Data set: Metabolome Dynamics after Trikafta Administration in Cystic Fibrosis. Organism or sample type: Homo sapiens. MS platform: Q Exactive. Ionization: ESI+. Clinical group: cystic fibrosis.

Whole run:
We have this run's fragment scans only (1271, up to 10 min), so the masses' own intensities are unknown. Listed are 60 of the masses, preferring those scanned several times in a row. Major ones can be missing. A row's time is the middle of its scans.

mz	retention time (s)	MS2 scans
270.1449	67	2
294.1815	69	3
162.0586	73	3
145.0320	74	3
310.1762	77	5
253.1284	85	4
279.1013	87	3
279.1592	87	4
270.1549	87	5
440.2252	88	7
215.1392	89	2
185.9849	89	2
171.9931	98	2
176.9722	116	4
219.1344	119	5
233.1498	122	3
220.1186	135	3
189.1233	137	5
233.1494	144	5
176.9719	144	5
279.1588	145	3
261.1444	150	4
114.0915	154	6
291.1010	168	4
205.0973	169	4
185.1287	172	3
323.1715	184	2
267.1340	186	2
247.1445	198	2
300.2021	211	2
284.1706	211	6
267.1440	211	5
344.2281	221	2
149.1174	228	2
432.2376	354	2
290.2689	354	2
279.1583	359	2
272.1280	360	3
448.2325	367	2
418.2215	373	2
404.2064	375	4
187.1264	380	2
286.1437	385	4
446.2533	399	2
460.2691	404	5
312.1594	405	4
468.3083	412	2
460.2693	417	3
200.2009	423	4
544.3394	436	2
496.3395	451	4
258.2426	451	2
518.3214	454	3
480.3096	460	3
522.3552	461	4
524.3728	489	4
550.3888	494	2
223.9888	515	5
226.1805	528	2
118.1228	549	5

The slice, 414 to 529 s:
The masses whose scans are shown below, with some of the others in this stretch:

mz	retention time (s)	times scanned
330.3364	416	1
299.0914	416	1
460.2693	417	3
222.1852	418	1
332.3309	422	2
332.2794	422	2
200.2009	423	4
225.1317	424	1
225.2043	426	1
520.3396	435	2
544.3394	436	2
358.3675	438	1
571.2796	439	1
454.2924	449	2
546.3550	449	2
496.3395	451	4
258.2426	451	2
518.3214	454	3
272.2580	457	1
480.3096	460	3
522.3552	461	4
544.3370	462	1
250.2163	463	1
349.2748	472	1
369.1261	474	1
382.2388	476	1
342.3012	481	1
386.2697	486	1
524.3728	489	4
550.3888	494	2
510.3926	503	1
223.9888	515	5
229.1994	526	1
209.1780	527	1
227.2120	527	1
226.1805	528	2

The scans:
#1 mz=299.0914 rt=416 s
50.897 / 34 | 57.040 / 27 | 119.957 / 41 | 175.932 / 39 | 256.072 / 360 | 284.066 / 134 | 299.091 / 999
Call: [M+H]+ of C17H14O5; a weak lead is Apigenin dimethyl ether, COc1ccc(-c2cc(=O)c3c(O)cc(OC)cc3o2)cc1 or something close to it. (p = 0.53).
Fragment ions:
256.072 C15H12O4+•
284.066 C16H12O5+•
299.091 C17H15O5+ precursor
Candidates for C17H14O5 [M+H]+, with the chance of each:
Apigenin dimethyl ether, COc1ccc(-c2cc(=O)c3c(O)cc(OC)cc3o2)cc1 0.46
5,6-dihydroxy-2-(4-methoxyphenyl)-7-methylchromen-4-one, COc1ccc(-c2cc(=O)c3c(O)c(O)c(C)cc3o2)cc1 0.06
5,7-dihydroxy-2-(3-methoxy-4-methylphenyl)chromen-4-one, COc1cc(-c2cc(=O)c3c(O)cc(O)cc3o2)ccc1C 0.06
5,7-dihydroxy-2-(4-methoxyphenyl)-8-methylchromen-4-one, COc1ccc(-c2cc(=O)c3c(O)cc(O)c(C)c3o2)cc1 0.04
none of these 0.38

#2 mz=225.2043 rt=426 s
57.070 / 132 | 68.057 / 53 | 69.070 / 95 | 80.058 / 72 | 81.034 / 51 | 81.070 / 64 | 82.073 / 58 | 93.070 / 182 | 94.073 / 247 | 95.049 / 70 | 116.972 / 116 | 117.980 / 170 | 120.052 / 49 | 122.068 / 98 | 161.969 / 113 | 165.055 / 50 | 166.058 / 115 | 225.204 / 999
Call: Ion formula C14H26NO+; adduct and structure open. What was isolated is the M+1 isotope of that ion.

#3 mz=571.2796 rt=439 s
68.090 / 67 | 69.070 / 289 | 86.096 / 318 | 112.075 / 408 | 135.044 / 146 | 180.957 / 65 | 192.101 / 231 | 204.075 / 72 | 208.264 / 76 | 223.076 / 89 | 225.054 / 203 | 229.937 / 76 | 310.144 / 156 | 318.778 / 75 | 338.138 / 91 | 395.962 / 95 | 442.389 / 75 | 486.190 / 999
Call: Tentative composition C34H39N2O6+. (p = 0.70).
Fragment ions:
69.070 C5H9+
86.096 C5H12N+
112.075 C6H10NO+
135.044 C8H7O2+
192.101 C11H14NO2+
223.076 C15H11O2+
225.054 C14H9O3+
310.144 C19H20NO3+
338.138 C20H20NO4+
486.190 C29H28NO6+
Candidates for C34H38N2O6 [M+H]+, with the chance of each:
O=C(C1C=CC(c2ccc3c(c2)OCO3)C(C=Cc2ccc3c(c2)OCO3)C1C(=O)N1CCCCC1)N1CCCCC1 0.29
O=C(C1C=CC(c2ccc3c(c2)OCO3)C(C(=O)N2CCCCC2)C1C=Cc1ccc2c(c1)OCO2)N1CCCCC1 0.14
O=C(C=CC1C(c2ccc3c(c2)OCO3)C=CC(C(=O)N2CCCCC2)C1c1ccc2c(c1)OCO2)N1CCCCC1 0.03
none of these 0.54

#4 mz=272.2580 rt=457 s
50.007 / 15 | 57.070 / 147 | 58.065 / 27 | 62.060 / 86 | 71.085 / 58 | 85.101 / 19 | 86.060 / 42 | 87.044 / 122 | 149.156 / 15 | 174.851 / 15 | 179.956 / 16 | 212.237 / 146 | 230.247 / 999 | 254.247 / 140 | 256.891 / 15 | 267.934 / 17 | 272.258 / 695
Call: [M+H]+ of C16H33NO2; a weak lead is N-dodecyl-N-(2-hydroxyethyl)acetamide, CCCCCCCCCCCCN(CCO)C(C)=O or something close to it. (p = 0.66). Class: Carboxylic acids and derivatives.
Fragment ions:
57.070 C4H9+
62.060 C2H8NO+
71.085 C5H11+
86.060 C4H8NO+
87.044 C4H7O2+
212.237 C14H30N+
230.247 C14H32NO+
254.247 C16H32NO+
272.258 C16H34NO2+ precursor

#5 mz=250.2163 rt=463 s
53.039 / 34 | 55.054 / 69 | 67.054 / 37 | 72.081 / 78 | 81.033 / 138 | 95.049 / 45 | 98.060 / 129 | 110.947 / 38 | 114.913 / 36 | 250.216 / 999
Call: Probably FA 12:2 amide of pyrrolidine, C16H27NO, as [M+H]+. (p = 0.72).
Fragment ions:
53.039 C4H5+
55.054 C4H7+
67.054 C5H7+
72.081 C4H10N+
81.033 C5H5O+
95.049 C6H7O+
98.060 C5H8NO+
250.216 C16H28NO+ precursor

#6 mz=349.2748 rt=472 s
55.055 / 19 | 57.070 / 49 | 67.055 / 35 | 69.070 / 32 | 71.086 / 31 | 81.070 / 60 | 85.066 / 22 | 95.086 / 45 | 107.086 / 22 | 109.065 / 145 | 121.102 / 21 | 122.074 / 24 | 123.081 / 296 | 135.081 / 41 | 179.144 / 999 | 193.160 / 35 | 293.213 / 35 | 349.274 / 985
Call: [M+H]+ of C22H36O3; a weak lead is 12,15-Epoxy-13,14-dimethyleicosa-10,12,14-trienoic acid, CCCCCc1oc(C=CCCCCCCCCC(=O)O)c(C)c1C or something close to it. (p = 0.55).
Fragment ions:
57.070 C4H9+
81.070 C6H9+
95.086 C7H11+
109.065 C7H9O+
123.081 C8H11O+
135.081 C9H11O+
179.144 C12H19O+
349.274 C22H37O3+ precursor

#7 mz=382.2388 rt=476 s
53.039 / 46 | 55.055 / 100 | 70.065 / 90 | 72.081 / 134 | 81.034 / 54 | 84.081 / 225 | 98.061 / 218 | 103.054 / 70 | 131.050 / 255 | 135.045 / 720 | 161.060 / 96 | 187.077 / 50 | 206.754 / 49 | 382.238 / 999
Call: [M+H]+ of C24H31NO3; a weak lead is O=C(C=CC=CCCCCCCC=Cc1ccc2c(c1)OCO2)N1CCCC1 or something close to it. (p = 0.57). Class: Benzodioxoles.
Fragment ions:
53.039 C4H5+
55.055 C4H7+
70.065 C4H8N+
72.081 C4H10N+
81.034 C5H5O+
84.081 C5H10N+
98.061 C5H8NO+
103.054 C8H7+
131.050 C9H7O+
135.045 C8H7O2+
161.060 C10H9O2+
382.238 C24H32NO3+ precursor

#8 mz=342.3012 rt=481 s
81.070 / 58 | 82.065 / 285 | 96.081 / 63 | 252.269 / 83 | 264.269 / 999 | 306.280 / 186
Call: A weak lead: Cer 20:1;O2, C20H39NO3, [M+H]+. (p = 0.59).
Fragment ions:
81.070 C6H9+
82.065 C5H8N+
96.081 C6H10N+
252.269 C17H34N+
264.269 C18H34N+
306.280 C20H36NO+

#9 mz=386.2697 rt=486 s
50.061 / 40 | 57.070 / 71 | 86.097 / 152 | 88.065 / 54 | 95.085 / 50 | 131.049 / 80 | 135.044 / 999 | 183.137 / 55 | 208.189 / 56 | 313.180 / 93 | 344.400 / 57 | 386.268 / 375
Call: [M+H]+ of C24H35NO3; a weak lead is CC(C)CNC(=O)C=CCCCCCCCCC=Cc1ccc2c(c1)OCO2 or something close to it. (p = 0.51).
Fragment ions:
57.070 C4H9+
86.097 C5H12N+
95.085 C7H11+
131.049 C9H7O+
135.044 C8H7O2+
313.180 C20H25O3+
386.268 C24H36NO3+ precursor

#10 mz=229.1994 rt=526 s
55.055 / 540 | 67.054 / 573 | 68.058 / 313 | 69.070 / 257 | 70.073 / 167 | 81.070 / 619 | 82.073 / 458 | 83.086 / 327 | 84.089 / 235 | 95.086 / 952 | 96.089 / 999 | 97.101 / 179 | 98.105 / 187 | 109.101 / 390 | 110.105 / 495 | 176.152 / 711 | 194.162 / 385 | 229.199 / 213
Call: Neutral losses: H2O + NH3 to 194.162. Low-mass fragments fit 97.101 C7H13+, 83.086 C6H11+, 69.070 C5H9+, 55.055 C4H7+.

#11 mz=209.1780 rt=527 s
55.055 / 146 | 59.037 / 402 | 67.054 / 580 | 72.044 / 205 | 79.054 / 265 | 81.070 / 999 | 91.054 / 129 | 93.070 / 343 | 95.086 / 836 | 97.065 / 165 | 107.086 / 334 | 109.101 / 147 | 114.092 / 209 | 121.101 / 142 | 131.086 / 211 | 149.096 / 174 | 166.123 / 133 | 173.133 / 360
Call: Low-mass fragments fit 166.123 C10H16NO+.

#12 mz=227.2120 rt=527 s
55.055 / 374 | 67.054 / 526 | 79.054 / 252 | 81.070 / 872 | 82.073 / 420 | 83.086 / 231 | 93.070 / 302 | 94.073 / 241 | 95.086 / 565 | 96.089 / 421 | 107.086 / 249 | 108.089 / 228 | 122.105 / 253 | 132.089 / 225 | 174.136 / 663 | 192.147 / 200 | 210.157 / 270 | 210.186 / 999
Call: Likely formula C13H26N2O ([M+H]+, ion C13H27N2O+). (p = 0.89).
Fragment ions:
55.055 C4H7+
67.054 C5H7+
79.054 C6H7+
81.070 C6H9+
83.086 C6H11+
93.070 C7H9+
95.086 C7H11+
107.086 C8H11+
210.186 C13H24NO+

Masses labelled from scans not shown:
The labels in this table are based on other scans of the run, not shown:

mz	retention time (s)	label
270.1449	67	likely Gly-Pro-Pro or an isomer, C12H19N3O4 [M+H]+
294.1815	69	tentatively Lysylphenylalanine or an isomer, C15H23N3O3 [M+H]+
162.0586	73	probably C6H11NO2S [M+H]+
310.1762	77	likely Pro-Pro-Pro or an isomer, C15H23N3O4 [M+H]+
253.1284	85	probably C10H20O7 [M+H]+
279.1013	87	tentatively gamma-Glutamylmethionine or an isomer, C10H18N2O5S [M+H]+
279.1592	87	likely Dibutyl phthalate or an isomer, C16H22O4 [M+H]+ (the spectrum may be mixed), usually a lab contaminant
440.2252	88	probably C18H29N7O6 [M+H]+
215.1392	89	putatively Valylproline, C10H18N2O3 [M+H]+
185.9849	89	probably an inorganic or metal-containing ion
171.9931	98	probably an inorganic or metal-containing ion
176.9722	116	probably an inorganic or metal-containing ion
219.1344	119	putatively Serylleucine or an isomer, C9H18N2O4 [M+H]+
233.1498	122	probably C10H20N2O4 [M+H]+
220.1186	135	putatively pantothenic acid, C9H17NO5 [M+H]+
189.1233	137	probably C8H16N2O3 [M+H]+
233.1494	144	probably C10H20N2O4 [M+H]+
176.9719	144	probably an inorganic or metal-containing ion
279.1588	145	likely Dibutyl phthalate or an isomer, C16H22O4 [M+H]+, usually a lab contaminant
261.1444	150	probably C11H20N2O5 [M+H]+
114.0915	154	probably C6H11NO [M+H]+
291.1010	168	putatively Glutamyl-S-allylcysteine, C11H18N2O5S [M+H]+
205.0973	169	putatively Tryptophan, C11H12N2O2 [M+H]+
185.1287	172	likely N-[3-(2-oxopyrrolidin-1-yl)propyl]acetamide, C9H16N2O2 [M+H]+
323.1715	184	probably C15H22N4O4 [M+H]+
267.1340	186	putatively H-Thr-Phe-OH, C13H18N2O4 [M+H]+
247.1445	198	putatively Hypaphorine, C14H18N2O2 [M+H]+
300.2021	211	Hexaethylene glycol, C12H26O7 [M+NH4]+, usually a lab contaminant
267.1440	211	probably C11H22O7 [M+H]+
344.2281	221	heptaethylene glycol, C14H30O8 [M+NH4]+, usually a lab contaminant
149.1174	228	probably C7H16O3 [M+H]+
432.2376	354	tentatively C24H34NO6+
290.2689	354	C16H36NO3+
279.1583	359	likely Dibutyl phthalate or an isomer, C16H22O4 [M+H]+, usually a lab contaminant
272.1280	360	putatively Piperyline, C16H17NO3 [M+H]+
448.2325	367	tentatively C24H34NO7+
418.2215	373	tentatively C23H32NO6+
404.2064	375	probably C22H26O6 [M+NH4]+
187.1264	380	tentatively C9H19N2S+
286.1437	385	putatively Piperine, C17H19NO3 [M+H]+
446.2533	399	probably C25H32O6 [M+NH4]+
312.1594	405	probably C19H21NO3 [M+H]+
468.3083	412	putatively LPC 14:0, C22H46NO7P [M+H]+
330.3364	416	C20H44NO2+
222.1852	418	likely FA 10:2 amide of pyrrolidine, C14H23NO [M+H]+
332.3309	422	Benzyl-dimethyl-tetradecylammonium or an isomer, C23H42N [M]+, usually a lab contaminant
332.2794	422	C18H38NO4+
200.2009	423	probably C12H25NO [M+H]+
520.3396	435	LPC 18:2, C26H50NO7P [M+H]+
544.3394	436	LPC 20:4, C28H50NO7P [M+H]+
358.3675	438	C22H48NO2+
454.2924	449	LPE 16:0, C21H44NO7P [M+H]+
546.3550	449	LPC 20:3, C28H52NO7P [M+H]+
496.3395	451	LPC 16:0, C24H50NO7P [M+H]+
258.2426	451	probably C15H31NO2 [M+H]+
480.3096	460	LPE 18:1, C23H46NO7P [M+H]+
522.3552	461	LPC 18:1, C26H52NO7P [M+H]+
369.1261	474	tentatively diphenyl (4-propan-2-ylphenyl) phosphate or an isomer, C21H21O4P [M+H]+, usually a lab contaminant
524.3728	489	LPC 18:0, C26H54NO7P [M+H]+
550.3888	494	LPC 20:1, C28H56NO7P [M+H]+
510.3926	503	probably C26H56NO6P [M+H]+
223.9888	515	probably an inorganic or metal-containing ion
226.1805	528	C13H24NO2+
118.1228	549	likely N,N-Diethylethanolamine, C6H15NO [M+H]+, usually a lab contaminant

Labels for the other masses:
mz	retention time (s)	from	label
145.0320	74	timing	probably [M+H-NH3]+ of the molecule that gives 162.0586 (C6H11NO2S)
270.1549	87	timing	probably [M+NH4]+ of the molecule that gives 253.1284 (C10H20O7)
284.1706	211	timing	probably [M+NH4]+ of the molecule that gives 267.1440 (C11H22O7)
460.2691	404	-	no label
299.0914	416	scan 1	tentatively Apigenin dimethyl ether or an isomer, C17H14O5 [M+H]+
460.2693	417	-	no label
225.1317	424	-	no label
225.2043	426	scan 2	perhaps an isotope peak of C14H26NO+
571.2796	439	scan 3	tentatively C34H39N2O6+
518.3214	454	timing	probably [M+Na]+ of the molecule that gives 496.3395 (LPC 16:0)
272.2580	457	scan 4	tentatively N-dodecyl-N-(2-hydroxyethyl)acetamide or an isomer, C16H33NO2 [M+H]+, usually a lab contaminant
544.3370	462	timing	probably [M+Na]+ of the molecule that gives 522.3552 (LPC 18:1)
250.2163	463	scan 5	likely FA 12:2 amide of pyrrolidine, C16H27NO [M+H]+
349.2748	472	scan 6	tentatively 12,15-Epoxy-13,14-dimethyleicosa-10,12,14-trienoic acid or an isomer, C22H36O3 [M+H]+
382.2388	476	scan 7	tentatively O=C(C=CC=CCCCCCCC=Cc1ccc2c(c1)OCO2)N1CCCC1 or an isomer, C24H31NO3 [M+H]+
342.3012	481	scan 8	tentatively Cer 20:1;O2, C20H39NO3 [M+H]+
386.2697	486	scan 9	tentatively CC(C)CNC(=O)C=CCCCCCCCCC=Cc1ccc2c(c1)OCO2 or an isomer, C24H35NO3 [M+H]+
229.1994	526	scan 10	no label
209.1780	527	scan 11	no label
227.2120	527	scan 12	probably C13H26N2O [M+H]+

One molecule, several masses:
- At 73 s, 2 masses probably come from one molecule, C6H11NO2S: 162.0586 [M+H]+ and 145.0320 [M+H-NH3]+.
- At 85 s, 2 masses probably come from one molecule, C10H20O7: 253.1284 [M+H]+ and 270.1549 [M+NH4]+.
- At 211 s, 2 masses probably come from one molecule, C11H22O7: 267.1440 [M+H]+ and 284.1706 [M+NH4]+.
- At 451 s, 2 masses probably come from one molecule, LPC 16:0 (C24H50NO7P): 496.3395 [M+H]+ and 518.3214 [M+Na]+.
- At 461 s, 2 masses probably come from one molecule, LPC 18:1 (C26H52NO7P): 522.3552 [M+H]+ and 544.3370 [M+Na]+.